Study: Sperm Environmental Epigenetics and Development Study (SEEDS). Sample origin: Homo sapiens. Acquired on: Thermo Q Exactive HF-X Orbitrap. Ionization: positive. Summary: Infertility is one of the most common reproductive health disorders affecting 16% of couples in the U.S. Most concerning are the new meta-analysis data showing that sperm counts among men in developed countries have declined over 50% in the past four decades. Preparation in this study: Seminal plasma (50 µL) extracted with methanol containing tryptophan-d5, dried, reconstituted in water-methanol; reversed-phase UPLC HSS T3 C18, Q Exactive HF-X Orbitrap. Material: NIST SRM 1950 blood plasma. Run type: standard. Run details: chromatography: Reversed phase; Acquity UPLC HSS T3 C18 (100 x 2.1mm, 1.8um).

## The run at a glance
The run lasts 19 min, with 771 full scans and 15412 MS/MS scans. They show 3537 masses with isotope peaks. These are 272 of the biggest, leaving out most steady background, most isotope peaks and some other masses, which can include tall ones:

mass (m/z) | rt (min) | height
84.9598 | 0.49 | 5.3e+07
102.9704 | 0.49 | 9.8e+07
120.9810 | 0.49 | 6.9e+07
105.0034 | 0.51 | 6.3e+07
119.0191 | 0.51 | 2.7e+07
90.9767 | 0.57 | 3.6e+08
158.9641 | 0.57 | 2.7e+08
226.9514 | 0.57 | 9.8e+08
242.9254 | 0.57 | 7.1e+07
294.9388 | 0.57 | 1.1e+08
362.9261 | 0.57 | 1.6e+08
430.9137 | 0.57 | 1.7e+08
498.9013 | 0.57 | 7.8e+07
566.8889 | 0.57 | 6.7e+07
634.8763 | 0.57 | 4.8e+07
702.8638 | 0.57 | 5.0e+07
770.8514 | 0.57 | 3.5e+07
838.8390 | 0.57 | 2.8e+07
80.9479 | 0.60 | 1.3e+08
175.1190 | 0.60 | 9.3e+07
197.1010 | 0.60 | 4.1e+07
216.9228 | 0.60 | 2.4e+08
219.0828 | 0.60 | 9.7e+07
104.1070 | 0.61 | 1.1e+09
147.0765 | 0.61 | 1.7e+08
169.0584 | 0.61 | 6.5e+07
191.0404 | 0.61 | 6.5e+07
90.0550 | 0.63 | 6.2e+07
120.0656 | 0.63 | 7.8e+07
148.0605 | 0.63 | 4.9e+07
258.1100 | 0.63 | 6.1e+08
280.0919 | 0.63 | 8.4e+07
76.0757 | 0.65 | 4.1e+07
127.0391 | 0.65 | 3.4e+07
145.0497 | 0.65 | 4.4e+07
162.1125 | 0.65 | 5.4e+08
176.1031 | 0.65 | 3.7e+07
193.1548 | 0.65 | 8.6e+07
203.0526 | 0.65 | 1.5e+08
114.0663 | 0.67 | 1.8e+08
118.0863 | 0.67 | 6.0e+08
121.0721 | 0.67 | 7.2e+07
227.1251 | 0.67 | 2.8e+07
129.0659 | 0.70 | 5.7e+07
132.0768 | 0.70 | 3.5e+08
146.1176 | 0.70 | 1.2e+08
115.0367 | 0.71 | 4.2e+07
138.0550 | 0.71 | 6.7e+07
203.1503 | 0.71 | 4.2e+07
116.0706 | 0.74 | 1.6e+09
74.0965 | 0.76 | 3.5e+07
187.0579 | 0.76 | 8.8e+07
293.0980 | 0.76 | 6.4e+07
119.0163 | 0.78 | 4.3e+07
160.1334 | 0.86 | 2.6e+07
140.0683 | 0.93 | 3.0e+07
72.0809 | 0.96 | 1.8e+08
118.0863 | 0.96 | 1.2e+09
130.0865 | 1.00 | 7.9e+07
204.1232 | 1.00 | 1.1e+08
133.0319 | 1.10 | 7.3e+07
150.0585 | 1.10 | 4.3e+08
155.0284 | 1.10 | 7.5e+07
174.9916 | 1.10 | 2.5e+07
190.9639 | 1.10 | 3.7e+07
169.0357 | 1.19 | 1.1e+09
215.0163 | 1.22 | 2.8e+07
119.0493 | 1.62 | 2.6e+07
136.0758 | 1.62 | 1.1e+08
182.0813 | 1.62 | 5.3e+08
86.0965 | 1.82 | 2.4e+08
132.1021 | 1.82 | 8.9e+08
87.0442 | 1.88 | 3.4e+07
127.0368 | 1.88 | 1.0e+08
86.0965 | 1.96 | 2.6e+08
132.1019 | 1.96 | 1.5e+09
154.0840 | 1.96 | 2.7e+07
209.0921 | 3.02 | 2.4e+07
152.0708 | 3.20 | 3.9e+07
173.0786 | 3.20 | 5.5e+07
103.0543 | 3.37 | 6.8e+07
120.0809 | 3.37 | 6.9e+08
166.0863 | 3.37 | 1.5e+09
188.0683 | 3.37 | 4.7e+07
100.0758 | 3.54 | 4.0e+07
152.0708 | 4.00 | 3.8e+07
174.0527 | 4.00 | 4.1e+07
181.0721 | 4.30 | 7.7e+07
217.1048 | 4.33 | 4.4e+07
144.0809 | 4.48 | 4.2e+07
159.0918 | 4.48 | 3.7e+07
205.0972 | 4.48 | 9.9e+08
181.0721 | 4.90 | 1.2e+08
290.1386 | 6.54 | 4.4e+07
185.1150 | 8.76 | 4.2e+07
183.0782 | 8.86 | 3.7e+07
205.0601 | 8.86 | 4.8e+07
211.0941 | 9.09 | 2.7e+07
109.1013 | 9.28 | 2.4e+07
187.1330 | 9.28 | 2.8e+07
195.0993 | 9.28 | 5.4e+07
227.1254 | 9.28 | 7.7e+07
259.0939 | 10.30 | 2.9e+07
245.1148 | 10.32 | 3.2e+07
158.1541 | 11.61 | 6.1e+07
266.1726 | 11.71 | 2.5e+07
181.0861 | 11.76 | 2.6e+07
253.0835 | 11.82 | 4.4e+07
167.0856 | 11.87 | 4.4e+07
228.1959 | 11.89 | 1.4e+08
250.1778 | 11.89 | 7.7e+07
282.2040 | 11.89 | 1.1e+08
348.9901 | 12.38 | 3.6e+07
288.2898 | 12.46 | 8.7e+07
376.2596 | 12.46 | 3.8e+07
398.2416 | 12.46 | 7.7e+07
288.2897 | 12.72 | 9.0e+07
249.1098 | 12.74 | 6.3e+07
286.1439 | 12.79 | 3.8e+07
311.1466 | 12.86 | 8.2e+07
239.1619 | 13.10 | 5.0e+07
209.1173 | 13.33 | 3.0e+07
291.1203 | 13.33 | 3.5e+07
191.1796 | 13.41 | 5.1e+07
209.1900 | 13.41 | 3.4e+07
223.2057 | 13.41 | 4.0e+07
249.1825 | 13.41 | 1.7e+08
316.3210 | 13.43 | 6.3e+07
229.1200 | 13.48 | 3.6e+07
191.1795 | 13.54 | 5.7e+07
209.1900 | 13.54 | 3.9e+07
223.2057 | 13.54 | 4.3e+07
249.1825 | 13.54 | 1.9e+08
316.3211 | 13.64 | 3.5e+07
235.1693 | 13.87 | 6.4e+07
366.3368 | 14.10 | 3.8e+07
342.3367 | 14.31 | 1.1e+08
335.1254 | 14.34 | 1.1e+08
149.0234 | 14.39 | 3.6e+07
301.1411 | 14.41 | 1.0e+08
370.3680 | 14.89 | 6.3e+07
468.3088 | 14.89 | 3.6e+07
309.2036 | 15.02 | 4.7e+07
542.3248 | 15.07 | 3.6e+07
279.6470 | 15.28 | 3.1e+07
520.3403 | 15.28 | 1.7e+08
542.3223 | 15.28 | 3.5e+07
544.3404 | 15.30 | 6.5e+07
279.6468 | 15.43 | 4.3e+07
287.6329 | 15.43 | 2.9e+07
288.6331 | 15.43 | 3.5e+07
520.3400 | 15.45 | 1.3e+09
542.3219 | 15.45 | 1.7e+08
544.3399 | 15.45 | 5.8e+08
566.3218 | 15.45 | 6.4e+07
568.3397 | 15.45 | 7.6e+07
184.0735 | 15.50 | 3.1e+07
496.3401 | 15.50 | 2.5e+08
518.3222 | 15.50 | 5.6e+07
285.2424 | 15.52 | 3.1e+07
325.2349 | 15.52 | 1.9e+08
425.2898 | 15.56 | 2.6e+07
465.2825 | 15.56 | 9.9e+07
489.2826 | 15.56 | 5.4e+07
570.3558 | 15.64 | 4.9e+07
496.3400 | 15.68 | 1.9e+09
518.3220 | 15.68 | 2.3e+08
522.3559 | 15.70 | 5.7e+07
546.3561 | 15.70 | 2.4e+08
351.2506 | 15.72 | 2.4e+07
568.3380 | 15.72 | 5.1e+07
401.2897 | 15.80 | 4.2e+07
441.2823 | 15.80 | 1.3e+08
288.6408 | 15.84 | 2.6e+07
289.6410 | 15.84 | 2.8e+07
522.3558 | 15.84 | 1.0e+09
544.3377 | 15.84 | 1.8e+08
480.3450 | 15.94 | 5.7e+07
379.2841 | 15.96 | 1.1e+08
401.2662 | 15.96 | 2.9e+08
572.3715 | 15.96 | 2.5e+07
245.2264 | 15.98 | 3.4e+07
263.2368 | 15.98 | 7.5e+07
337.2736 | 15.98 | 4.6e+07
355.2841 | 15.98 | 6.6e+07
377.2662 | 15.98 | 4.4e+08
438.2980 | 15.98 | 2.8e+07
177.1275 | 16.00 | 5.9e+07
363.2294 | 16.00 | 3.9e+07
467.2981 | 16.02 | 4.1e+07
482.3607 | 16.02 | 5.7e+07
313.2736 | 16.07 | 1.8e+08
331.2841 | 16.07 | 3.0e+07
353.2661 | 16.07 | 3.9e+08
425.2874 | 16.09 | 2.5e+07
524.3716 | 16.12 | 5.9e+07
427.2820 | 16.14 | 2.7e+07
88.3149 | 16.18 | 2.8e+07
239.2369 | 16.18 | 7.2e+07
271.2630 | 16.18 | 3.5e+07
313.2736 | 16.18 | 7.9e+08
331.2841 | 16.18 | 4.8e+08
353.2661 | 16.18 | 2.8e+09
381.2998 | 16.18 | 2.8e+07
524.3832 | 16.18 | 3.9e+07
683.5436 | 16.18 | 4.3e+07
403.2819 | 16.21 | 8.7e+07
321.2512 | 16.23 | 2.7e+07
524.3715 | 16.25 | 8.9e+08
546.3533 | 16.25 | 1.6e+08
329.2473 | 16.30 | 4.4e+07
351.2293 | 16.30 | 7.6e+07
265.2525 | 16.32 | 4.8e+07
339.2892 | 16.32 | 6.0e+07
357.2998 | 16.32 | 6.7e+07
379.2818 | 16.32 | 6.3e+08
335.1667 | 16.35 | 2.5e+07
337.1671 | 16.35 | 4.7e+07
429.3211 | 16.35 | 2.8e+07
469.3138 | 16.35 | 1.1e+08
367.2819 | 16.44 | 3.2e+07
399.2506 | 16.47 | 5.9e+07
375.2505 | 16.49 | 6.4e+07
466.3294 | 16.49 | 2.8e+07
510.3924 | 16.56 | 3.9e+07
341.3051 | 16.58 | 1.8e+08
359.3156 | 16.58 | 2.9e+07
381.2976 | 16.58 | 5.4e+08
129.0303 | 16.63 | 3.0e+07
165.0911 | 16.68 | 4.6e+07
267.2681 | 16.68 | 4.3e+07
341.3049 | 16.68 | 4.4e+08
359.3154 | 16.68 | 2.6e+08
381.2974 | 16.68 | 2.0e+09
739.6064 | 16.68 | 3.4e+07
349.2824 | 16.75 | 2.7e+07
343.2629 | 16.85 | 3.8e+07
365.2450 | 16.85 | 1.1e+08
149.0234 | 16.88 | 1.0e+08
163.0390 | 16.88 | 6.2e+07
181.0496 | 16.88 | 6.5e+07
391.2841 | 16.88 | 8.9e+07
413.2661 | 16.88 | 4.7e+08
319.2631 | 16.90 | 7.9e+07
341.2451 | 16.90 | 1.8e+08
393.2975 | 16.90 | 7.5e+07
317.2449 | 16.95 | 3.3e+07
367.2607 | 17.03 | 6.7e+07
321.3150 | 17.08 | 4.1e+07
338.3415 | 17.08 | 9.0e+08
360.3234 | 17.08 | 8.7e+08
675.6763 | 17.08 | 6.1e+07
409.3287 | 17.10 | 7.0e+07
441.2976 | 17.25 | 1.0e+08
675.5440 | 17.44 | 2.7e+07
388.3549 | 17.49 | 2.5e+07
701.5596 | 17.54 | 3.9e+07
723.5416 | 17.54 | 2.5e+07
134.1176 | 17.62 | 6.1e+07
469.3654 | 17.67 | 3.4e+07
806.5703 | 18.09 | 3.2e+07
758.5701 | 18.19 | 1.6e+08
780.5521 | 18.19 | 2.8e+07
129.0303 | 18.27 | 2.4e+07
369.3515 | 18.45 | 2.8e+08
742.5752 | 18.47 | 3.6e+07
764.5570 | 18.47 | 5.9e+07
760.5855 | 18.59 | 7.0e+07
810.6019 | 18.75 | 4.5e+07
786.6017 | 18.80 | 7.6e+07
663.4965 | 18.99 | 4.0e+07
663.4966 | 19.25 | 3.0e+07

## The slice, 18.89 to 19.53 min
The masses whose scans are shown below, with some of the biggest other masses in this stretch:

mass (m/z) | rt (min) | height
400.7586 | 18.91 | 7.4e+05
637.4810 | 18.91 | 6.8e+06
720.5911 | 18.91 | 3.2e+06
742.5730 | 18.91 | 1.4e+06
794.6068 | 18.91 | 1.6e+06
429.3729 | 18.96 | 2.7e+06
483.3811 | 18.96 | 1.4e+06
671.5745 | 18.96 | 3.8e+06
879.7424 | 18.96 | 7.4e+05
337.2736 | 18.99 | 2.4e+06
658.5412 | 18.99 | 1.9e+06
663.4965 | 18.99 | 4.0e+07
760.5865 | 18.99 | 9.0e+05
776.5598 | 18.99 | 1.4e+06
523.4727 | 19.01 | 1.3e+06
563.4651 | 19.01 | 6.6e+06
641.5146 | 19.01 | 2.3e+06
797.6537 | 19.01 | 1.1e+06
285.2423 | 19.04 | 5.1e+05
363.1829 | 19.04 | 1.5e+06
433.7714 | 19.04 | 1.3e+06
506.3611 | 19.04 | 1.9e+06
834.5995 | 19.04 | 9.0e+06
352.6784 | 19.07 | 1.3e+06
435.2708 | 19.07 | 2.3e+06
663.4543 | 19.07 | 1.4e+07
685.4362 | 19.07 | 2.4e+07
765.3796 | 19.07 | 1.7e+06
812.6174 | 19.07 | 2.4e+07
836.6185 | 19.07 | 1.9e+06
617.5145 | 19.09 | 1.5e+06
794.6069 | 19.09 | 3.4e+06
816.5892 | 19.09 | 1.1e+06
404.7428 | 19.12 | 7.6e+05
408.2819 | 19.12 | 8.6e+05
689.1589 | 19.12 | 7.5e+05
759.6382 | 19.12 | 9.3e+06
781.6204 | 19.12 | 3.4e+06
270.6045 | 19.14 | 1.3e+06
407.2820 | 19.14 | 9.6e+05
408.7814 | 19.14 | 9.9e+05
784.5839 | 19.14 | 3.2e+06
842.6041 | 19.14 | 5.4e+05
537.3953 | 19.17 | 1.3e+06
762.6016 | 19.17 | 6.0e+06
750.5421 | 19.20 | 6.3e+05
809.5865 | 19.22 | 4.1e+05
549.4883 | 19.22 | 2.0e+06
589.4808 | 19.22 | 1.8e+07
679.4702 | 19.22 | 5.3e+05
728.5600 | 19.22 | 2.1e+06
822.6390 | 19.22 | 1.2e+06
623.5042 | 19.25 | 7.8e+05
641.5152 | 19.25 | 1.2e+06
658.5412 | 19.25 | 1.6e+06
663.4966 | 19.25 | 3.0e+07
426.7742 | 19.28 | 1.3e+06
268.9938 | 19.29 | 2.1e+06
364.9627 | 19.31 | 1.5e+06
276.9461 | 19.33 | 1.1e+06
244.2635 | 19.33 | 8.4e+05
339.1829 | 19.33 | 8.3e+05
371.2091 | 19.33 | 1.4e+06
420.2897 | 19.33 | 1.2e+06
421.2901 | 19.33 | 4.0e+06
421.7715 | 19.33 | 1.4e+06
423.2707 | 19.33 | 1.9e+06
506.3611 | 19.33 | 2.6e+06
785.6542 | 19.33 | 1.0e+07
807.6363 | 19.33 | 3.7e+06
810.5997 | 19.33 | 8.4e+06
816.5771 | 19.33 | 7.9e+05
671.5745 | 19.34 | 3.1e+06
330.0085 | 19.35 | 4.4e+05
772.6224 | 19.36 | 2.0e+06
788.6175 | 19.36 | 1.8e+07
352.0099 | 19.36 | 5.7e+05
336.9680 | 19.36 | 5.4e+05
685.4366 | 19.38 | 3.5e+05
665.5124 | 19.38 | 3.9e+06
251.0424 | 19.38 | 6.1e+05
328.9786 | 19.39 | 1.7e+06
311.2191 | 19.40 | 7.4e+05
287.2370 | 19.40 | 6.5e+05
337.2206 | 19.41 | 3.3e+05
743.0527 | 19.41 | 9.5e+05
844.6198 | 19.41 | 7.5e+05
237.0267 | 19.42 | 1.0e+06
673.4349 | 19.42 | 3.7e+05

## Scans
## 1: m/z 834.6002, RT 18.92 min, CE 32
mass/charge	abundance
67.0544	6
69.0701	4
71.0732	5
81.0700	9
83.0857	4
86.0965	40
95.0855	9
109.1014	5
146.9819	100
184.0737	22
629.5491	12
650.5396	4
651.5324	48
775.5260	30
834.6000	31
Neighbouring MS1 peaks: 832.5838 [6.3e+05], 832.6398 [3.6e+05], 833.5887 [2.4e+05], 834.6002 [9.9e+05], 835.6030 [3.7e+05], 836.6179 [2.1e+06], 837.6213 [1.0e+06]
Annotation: C46H86NNaO8P+; most likely C46H86NO8P as [M+Na]+. No structure assigned. Likely class: Glycerophospholipids.
Peak assignments: 67.0544 C5H7+; 69.0701 C5H9+; 81.0700 C6H9+; 83.0857 C6H11+; 86.0965 C5H12N+; 95.0855 C7H11+; 109.1014 C8H13+; 146.9819 C2H5NaO4P+; 775.5260 C43H77NaO8P+; 834.6000 C46H86NNaO8P+ (precursor)

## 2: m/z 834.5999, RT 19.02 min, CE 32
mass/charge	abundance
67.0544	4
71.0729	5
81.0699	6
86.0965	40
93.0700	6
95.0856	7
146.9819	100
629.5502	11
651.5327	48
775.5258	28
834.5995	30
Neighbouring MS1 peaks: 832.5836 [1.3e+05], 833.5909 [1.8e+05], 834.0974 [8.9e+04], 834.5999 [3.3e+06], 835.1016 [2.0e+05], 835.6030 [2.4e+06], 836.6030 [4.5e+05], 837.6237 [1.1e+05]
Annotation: C46H86NNaO8P+; most likely C46H86NO8P as [M+Na]+. No structure assigned. Likely class: Glycerophospholipids.
Peak assignments: 67.0544 C5H7+; 81.0699 C6H9+; 86.0965 C5H12N+; 93.0700 C7H9+; 95.0856 C7H11+; 146.9819 C2H5NaO4P+; 775.5258 C43H77NaO8P+; 834.5995 C46H86NNaO8P+ (precursor)

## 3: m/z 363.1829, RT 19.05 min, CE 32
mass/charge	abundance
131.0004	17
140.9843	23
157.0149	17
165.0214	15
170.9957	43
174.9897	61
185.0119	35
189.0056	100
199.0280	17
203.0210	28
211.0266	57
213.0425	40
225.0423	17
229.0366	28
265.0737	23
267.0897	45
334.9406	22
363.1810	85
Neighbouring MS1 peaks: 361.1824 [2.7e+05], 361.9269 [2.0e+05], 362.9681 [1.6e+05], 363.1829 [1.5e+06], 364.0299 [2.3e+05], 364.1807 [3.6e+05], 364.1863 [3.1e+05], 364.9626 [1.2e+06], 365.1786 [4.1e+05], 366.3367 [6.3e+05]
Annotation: Likely metal adduct ion.

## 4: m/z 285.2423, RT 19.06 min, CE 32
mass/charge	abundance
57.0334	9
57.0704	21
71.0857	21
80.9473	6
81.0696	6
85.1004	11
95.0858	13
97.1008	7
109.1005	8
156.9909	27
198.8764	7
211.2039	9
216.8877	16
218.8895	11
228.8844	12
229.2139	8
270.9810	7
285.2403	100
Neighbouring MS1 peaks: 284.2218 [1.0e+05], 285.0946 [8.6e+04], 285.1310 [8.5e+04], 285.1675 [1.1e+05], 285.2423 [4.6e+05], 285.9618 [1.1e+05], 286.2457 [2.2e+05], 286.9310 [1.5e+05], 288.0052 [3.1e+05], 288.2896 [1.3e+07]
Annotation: Fragments with one fitting formula: 97.1008 C7H13+, 95.0858 C7H11+, 81.0696 C6H9+, 71.0857 C5H11+, 57.0704 C4H9+, 57.0334 C3H5O+.

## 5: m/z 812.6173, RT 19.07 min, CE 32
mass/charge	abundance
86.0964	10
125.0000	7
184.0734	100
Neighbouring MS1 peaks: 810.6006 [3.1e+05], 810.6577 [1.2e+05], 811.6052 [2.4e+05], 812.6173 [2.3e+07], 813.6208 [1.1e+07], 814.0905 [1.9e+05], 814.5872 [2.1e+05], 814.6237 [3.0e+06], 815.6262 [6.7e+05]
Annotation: Elutes with scan 1, and together they fit one molecule, C46H86NO8P, as [M+Na]+ there and [M+H]+ here. [M+H]+ of PC 38:3, C46H86NO8P.
Peak assignments: 86.0964 C5H12N+; 125.0000 C2H6O4P+; 184.0734 C5H15NO4P+

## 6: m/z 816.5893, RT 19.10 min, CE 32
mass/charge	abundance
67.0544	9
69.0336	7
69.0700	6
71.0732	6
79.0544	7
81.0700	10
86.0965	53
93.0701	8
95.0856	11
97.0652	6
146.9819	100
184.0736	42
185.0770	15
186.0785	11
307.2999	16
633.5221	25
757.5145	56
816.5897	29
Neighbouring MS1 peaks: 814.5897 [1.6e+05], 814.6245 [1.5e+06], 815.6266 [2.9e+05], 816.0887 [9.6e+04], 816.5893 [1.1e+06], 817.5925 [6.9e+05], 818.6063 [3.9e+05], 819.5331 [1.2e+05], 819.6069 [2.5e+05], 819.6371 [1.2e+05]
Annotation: Ion formula probably C46H84NNaO7P+.
Peak assignments: 67.0544 C5H7+; 69.0336 C4H5O+; 69.0700 C5H9+; 79.0544 C6H7+; 81.0700 C6H9+; 86.0965 C5H12N+; 93.0701 C7H9+; 95.0856 C7H11+; 97.0652 C6H9O+; 146.9819 C2H5NaO4P+; 307.2999 C21H39O+; 757.5145 C43H75NaO7P+; 816.5897 C46H84NNaO7P+ (precursor)

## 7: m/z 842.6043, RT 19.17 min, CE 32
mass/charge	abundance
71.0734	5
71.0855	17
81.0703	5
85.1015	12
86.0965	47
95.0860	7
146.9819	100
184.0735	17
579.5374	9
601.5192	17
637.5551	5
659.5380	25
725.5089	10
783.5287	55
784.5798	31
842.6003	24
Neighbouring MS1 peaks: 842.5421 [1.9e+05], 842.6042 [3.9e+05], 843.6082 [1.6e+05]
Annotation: C48H86NNaO7P+; most likely C48H86NO7P as [M+Na]+. No structure assigned. Likely class: Glycerophospholipids. A better scan would help confirm this.
Peak assignments: 71.0855 C5H11+; 81.0703 C6H9+; 85.1015 C6H13+; 86.0965 C5H12N+; 95.0860 C7H11+; 146.9819 C2H5NaO4P+; 783.5287 C45H77NaO7P+; 784.5798 C48H81O6P+•; 842.6003 C48H86NNaO7P+ (precursor)

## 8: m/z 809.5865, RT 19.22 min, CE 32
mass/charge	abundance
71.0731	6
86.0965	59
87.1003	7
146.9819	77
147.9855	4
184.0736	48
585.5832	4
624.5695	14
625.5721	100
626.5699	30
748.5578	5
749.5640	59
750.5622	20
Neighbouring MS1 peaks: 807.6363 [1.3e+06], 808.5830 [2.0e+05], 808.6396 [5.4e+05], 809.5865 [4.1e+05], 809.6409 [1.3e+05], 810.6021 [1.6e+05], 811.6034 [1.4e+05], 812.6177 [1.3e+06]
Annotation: Tentatively the lipid PC 36:2 (C44H84NO8P, [M+Na]+). What was isolated is the M+1 isotope of that ion.

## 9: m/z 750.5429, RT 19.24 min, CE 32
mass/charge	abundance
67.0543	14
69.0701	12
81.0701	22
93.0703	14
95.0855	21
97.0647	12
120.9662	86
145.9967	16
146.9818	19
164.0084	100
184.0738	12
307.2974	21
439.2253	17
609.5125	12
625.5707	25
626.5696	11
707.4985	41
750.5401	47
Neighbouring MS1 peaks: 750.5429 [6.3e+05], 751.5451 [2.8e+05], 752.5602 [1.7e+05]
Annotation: C41H78NNaO7P+; most likely C41H78NO7P as [M+Na]+. No structure assigned. Likely class: Glycerophospholipids.
Peak assignments: 67.0543 C5H7+; 69.0701 C5H9+; 81.0701 C6H9+; 93.0703 C7H9+; 95.0855 C7H11+; 97.0647 C6H9O+; 146.9818 C2H5NaO4P+; 164.0084 C2H8NNaO4P+; 307.2974 C19H40NaO+; 625.5707 C39H78O3P+; 707.4985 C39H73NaO7P+; 750.5401 C41H78NNaO7P+ (precursor)

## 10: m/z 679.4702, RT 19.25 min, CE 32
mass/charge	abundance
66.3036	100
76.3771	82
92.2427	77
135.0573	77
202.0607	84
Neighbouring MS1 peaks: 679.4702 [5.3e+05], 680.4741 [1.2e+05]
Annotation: The ion is C41H68KO5+. Another ion of the same compound would help confirm this.

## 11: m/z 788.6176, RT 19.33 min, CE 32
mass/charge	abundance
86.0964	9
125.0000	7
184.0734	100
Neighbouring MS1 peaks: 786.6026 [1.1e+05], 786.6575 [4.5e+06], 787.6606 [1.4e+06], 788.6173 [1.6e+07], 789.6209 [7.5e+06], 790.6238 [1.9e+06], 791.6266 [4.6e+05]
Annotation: [M+H]+ of PC 36:1, C44H86NO8P.
Peak assignments: 86.0964 C5H12N+; 125.0000 C2H6O4P+; 184.0734 C5H15NO4P+

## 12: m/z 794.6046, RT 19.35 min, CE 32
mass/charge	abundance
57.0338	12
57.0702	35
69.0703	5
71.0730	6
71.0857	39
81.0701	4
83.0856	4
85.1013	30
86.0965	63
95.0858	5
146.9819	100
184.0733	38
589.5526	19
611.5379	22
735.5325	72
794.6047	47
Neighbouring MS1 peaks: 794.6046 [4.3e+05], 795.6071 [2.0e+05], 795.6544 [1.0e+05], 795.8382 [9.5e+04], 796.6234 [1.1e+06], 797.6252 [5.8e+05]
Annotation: [M+Na]+ of PC O-36:2, C44H86NO7P. Another ion of the same compound would help confirm this.
Peak assignments: 57.0338 C3H5O+; 57.0702 C4H9+; 69.0703 C5H9+; 71.0857 C5H11+; 81.0701 C6H9+; 83.0856 C6H11+; 85.1013 C6H13+; 86.0965 C5H12N+; 95.0858 C7H11+; 146.9819 C2H5NaO4P+; 589.5526 C37H74NaO3+; 611.5379 C39H72NaO3+; 735.5325 C41H77NaO7P+; 794.6047 C44H86NNaO7P+ (precursor)

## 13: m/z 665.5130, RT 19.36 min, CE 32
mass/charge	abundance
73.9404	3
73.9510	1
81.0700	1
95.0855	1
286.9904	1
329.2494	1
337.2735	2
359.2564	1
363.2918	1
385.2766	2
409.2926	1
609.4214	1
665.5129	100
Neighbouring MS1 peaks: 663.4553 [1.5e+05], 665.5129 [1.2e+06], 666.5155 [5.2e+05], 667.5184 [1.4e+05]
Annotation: Fragments with one fitting formula: 95.0855 C7H11+, 81.0700 C6H9+.

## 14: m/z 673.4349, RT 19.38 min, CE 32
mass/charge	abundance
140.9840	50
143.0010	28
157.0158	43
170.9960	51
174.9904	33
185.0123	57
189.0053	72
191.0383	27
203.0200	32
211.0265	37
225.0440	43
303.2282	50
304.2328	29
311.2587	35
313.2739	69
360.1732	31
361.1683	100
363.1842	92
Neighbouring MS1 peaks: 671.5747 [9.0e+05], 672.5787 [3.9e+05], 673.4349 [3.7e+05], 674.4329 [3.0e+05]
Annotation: Unassigned.

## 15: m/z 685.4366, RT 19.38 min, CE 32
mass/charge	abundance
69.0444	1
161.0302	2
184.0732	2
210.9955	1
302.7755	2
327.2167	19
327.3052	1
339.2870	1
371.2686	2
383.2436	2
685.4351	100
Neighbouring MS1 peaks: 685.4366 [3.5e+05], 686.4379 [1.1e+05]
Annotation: The ion is C42H63NaO4P+. Another ion of the same compound would help confirm this.

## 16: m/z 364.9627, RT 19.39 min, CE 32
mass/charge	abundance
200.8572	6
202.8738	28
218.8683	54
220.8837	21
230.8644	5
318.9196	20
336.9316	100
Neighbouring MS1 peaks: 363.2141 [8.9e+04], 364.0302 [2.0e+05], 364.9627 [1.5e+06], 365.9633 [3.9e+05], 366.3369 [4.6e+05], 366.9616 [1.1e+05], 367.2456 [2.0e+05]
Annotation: Likely inorganic or metal-containing ion.

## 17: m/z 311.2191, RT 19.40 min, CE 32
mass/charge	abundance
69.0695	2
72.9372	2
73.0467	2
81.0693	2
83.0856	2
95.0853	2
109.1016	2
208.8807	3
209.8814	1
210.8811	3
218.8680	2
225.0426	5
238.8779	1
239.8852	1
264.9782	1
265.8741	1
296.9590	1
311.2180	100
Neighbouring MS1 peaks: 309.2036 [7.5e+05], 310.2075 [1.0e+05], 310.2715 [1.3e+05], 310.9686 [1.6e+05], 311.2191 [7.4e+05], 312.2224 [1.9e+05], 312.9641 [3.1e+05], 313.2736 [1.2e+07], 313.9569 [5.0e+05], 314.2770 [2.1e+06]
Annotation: Likely magnesium adduct ion: MgC18H32ONa+. A better scan would help confirm this.

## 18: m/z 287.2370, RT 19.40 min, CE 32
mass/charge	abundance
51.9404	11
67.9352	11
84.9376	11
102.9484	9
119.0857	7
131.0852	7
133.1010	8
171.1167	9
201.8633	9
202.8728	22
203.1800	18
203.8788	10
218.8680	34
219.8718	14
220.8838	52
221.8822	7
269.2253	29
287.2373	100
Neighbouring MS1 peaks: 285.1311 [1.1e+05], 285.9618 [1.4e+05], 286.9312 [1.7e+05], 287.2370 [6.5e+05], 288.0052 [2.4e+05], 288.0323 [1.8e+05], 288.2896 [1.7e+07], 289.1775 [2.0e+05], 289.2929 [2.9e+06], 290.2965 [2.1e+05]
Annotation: Ion formula probably C20H31O+. The call may need more than this one scan. Some main peaks are unassigned, so the spectrum may be mixed.

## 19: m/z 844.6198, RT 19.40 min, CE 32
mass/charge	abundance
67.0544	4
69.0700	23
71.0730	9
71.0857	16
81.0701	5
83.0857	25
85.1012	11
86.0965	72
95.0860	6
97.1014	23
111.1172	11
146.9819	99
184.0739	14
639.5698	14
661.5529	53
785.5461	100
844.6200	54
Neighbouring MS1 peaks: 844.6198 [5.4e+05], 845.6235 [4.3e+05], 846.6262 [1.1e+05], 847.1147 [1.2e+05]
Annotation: C48H88NNaO7P+; most likely C48H88NO7P as [M+Na]+. No structure assigned.
Peak assignments: 67.0544 C5H7+; 69.0700 C5H9+; 71.0857 C5H11+; 81.0701 C6H9+; 83.0857 C6H11+; 85.1012 C6H13+; 86.0965 C5H12N+; 95.0860 C7H11+; 97.1014 C7H13+; 111.1172 C8H15+; 146.9819 C2H5NaO4P+; 785.5461 C45H79NaO7P+; 844.6200 C48H88NNaO7P+ (precursor)

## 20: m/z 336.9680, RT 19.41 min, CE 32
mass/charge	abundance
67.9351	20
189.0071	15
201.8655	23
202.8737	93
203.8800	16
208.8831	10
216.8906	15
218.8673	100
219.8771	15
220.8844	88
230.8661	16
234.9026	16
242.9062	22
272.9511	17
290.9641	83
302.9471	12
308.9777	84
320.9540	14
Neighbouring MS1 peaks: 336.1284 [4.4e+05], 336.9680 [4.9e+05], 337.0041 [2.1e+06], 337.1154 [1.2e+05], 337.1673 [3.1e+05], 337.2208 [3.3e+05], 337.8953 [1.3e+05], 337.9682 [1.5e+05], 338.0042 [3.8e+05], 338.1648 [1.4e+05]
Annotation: Likely inorganic or metal-containing ion. The spectrum may be mixed.

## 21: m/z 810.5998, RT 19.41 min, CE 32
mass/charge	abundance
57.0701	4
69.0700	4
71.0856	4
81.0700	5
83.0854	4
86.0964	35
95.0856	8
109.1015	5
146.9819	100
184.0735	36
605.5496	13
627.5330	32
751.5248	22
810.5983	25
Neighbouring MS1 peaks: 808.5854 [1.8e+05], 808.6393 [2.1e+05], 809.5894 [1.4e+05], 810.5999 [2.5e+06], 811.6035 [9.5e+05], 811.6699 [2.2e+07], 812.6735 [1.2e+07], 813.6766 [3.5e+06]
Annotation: Comes out with scan 11, and the two masses fit one molecule, C44H86NO8P, as [M+H]+ there and [M+Na]+ here. Without that clue: The ion is C46H85NO8P+. A better scan would help confirm this.

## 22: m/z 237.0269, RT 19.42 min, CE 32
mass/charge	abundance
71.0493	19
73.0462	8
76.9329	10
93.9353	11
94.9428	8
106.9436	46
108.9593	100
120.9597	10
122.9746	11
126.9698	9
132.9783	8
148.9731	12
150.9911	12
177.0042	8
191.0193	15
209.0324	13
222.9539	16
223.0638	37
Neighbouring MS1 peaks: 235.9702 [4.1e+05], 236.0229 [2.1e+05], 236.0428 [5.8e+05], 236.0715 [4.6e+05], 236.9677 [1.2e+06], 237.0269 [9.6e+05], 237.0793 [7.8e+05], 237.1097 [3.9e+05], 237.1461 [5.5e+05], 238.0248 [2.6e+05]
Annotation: Fragments with one fitting formula: 71.0493 C4H7O+. The spectrum may be mixed.

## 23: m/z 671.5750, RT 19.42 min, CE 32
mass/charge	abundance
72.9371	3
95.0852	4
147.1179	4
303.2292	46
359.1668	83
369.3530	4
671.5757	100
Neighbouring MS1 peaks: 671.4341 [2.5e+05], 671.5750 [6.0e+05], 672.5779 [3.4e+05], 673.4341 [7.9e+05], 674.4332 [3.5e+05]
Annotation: The ion is C45H76NaO2+. A better scan would help confirm this.

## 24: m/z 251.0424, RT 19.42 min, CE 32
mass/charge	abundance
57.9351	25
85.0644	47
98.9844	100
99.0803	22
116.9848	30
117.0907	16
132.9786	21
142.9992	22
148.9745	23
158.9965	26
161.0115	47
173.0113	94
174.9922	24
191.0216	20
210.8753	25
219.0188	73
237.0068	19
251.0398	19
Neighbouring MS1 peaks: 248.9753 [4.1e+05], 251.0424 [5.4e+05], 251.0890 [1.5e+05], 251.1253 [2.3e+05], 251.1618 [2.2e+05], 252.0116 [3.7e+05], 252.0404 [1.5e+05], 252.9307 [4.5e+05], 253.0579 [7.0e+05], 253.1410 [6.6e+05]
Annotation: Fragments with one fitting formula: 99.0803 C6H11O+. The spectrum may be mixed.

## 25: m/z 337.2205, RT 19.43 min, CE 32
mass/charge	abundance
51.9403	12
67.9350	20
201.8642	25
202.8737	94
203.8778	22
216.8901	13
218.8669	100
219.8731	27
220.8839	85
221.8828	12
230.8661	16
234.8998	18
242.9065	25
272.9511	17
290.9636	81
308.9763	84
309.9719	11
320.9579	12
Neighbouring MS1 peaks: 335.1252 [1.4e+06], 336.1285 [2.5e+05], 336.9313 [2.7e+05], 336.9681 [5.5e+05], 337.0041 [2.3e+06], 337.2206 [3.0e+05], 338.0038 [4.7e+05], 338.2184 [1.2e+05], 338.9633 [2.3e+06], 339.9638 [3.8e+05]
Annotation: No confident match or formula. The spectrum may be mixed.

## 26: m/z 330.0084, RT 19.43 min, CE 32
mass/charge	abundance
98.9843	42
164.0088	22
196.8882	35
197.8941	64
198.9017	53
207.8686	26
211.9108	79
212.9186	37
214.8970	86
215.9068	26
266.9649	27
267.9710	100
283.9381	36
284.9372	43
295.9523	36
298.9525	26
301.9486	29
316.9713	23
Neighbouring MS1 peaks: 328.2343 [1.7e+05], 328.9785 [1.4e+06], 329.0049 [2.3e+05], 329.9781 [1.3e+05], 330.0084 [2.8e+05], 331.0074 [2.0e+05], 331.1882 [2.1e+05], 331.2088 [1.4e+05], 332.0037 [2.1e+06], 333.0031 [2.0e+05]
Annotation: Likely inorganic or metal-containing ion.

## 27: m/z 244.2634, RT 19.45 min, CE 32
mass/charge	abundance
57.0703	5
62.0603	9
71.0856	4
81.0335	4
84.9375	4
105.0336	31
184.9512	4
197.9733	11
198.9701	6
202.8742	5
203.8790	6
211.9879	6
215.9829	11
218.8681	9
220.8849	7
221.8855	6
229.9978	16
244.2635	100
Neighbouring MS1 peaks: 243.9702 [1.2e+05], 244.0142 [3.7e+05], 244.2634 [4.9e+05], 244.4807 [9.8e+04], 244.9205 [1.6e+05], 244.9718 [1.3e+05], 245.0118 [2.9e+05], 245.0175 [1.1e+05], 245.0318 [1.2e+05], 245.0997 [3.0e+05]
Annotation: C15H34NO+; most likely C15H33NO as [M+H]+. No structure assigned. The spectrum may be mixed.

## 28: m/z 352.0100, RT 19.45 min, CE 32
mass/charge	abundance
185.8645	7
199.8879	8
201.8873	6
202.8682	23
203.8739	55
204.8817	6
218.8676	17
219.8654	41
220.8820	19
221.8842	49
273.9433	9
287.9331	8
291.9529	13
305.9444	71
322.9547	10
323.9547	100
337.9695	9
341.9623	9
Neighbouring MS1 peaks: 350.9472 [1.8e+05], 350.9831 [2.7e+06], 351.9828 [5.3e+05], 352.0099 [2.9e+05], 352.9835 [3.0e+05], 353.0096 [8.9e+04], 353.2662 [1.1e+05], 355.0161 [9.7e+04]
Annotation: Likely inorganic or metal-containing ion. The spectrum may be mixed.

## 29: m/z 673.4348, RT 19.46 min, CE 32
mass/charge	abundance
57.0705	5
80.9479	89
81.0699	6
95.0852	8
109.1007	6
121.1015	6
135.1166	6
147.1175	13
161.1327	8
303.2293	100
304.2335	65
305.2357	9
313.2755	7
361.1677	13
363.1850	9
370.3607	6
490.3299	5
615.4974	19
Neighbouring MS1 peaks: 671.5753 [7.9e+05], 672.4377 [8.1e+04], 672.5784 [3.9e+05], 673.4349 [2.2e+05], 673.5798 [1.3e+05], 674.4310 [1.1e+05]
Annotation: Fragments with one fitting formula: 161.1327 C12H17+, 147.1175 C11H15+, 135.1166 C10H15+, 121.1015 C9H13+, 109.1007 C8H13+, 95.0852 C7H11+, 81.0699 C6H9+.

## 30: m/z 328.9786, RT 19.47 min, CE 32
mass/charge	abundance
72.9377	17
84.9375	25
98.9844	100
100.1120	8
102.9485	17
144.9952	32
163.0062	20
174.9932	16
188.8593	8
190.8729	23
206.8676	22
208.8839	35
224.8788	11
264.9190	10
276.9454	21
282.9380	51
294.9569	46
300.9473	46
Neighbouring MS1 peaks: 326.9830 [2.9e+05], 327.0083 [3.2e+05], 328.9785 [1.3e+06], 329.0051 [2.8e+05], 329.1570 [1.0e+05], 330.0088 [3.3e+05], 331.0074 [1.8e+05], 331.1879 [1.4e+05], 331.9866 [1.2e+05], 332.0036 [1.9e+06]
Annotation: Likely inorganic or metal-containing ion.

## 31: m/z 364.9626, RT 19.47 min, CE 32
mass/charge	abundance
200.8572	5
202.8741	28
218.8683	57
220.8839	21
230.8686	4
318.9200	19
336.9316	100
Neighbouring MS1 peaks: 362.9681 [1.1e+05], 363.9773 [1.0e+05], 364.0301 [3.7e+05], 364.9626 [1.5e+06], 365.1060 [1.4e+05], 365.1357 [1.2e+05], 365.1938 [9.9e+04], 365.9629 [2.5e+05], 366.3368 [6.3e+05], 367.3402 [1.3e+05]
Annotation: Likely inorganic or metal-containing ion.

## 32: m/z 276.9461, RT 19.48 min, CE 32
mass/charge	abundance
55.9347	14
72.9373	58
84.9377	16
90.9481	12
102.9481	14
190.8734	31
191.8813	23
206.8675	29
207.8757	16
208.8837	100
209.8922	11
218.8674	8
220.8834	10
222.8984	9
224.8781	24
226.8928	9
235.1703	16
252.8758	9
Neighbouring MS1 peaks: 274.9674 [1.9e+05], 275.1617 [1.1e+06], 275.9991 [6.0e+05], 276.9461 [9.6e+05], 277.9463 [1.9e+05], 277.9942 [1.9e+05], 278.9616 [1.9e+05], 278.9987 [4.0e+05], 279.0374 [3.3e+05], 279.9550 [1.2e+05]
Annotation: Likely inorganic or metal-containing ion.

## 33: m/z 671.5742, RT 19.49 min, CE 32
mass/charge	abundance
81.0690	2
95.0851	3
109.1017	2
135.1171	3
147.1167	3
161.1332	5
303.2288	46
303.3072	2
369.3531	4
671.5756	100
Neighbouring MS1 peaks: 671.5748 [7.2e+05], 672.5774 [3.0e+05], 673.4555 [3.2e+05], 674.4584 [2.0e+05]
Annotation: Tentatively the lipid CE 18:2 (C45H76O2, [M+Na]+).
Peak assignments: 81.0690 C6H9+; 95.0851 C7H11+; 109.1017 C8H13+; 135.1171 C10H15+; 147.1167 C11H15+; 161.1332 C12H17+; 303.2288 C18H32NaO2+; 369.3531 C27H45+; 671.5756 C45H76NaO2+ (precursor)

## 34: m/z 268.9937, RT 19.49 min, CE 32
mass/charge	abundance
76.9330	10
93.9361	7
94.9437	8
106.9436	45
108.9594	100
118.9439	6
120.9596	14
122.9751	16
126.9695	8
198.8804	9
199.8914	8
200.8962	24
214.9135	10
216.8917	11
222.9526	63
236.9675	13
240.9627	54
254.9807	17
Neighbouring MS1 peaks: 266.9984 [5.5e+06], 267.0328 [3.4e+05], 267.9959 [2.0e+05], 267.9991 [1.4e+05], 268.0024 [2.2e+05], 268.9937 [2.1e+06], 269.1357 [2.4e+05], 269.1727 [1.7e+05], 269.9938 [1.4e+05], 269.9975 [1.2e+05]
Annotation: Likely inorganic or metal-containing ion.

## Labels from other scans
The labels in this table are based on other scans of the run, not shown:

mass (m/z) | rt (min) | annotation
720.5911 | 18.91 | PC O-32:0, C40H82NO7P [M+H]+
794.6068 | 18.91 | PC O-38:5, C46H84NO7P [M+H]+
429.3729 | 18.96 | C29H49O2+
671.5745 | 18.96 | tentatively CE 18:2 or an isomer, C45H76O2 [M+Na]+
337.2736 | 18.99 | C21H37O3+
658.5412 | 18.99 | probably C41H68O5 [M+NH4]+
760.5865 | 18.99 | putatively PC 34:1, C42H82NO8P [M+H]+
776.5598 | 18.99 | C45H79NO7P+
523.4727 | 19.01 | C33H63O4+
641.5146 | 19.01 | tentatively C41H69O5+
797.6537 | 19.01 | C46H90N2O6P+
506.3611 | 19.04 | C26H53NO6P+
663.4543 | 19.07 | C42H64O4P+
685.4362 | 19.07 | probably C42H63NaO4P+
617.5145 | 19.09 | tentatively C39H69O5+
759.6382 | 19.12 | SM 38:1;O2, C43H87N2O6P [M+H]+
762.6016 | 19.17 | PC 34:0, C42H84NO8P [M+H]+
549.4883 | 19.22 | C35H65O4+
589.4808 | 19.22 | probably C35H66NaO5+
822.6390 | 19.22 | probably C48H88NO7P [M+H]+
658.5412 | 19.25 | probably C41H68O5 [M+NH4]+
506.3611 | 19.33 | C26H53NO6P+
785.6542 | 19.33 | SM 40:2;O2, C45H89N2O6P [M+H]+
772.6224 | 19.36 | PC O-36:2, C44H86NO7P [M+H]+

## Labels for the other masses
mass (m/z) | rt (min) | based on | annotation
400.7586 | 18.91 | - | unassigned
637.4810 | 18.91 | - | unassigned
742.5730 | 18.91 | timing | probably [M+Na]+ of the molecule that gives 720.5911 (PC O-32:0)
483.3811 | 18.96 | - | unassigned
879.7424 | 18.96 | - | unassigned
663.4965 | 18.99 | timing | probably [M+Na]+ of the molecule that gives 658.5412 (C41H68O5)
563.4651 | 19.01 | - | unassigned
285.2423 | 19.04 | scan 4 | unassigned
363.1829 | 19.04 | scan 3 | probably a metal adduct ion
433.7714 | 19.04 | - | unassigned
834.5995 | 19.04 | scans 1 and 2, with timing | probably [M+Na]+ of the molecule that gives 812.6174 (PC 38:3)
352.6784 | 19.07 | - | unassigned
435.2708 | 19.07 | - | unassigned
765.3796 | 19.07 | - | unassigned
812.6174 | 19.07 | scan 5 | PC 38:3, C46H86NO8P [M+H]+
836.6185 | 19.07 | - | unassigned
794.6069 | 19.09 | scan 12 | likely PC O-36:2, C44H86NO7P [M+Na]+
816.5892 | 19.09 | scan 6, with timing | tentatively C46H84NNaO7P+, though it may just be [M+2Na-H]+ of the molecule that gives 794.6069 (likely PC O-36:2)
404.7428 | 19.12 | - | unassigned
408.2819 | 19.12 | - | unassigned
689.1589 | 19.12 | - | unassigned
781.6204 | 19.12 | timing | probably [M+Na]+ of the molecule that gives 759.6382 (SM 38:1;O2)
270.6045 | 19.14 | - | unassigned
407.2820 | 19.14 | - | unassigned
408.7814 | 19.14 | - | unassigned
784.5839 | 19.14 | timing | probably [M+Na]+ of the molecule that gives 762.6016 (PC 34:0)
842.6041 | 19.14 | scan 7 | probably C48H86NO7P [M+Na]+
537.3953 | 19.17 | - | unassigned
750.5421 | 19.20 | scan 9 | probably C41H78NO7P [M+Na]+
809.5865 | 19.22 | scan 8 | perhaps an isotope peak of C44H84NNaO8P+
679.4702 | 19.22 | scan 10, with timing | probably [M+K]+ of the molecule that gives 658.5412 (C41H68O5)
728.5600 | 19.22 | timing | probably [M+H]+ of the molecule that gives 750.5421 (C41H78NO7P)
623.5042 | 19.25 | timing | probably [M+H-H2O]+ of the molecule that gives 658.5412 (C41H68O5)
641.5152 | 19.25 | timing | probably [M+H]+ of the molecule that gives 658.5412 (C41H68O5)
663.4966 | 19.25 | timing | probably [M+Na]+ of the molecule that gives 658.5412 (C41H68O5)
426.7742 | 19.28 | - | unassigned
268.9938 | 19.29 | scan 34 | probably an inorganic or metal-containing ion
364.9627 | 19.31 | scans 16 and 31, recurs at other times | probably an inorganic or metal-containing ion (perhaps background, or a peak's tail)
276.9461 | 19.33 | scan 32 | probably an inorganic or metal-containing ion
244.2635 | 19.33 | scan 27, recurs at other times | probably C15H33NO [M+H]+ (the spectrum may be mixed) (perhaps background, or a peak's tail)
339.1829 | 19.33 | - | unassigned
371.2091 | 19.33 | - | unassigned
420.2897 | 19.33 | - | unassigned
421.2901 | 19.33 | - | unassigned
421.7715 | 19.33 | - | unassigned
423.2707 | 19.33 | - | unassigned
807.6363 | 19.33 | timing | probably [M+Na]+ of the molecule that gives 785.6542 (SM 40:2;O2)
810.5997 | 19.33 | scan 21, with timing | probably C46H85NO8P+, though it may just be [M+Na]+ of the molecule that gives 788.6175 (PC 36:1)
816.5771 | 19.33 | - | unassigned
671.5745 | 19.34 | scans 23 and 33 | tentatively CE 18:2, C45H76O2 [M+Na]+
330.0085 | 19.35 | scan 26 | probably an inorganic or metal-containing ion
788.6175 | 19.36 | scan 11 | PC 36:1, C44H86NO8P [M+H]+
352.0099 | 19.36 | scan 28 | probably an inorganic or metal-containing ion
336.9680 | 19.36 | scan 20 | probably an inorganic or metal-containing ion
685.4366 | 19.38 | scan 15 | probably C42H63NaO4P+
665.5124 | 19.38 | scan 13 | unassigned
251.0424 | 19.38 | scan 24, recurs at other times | unassigned (perhaps background, or a peak's tail)
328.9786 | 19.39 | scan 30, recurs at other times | probably an inorganic or metal-containing ion (perhaps background, or a peak's tail)
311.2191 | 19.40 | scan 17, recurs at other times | probably a magnesium adduct ion (perhaps background, or a peak's tail)
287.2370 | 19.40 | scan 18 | tentatively C20H31O+ (the spectrum may be mixed)
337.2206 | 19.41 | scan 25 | unassigned
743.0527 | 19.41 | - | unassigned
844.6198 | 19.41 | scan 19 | probably C48H88NO7P [M+Na]+
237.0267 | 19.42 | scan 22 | unassigned
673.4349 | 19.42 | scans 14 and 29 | unassigned

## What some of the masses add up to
- At 18.91 min, 2 masses probably come from one molecule, PC O-32:0 (C40H82NO7P): 720.5911 [M+H]+ and 742.5730 [M+Na]+.
- At 18.99 min, 2 masses probably come from one molecule, C41H68O5: 658.5412 [M+NH4]+ and 663.4965 [M+Na]+.
- At 19.07 min, 2 masses probably come from one molecule, PC 38:3 (C46H86NO8P): 812.6174 [M+H]+ and 834.5995 [M+Na]+.
- At 19.12 min, 2 masses probably come from one molecule, SM 38:1;O2 (C43H87N2O6P): 759.6382 [M+H]+ and 781.6204 [M+Na]+.
- At 19.17 min, 2 masses probably come from one molecule, PC 34:0 (C42H84NO8P): 762.6016 [M+H]+ and 784.5839 [M+Na]+.
- At 19.20 min, 2 masses probably come from one molecule, C41H78NO7P: 750.5421 [M+Na]+ and 728.5600 [M+H]+.
- At 19.25 min, 5 masses probably come from one molecule, C41H68O5: 658.5412 [M+NH4]+, 641.5152 [M+H]+, 663.4966 [M+Na]+, 679.4702 [M+K]+ and 623.5042 [M+H-H2O]+.
- At 19.33 min, 2 masses probably come from one molecule, SM 40:2;O2 (C45H89N2O6P): 785.6542 [M+H]+ and 807.6363 [M+Na]+.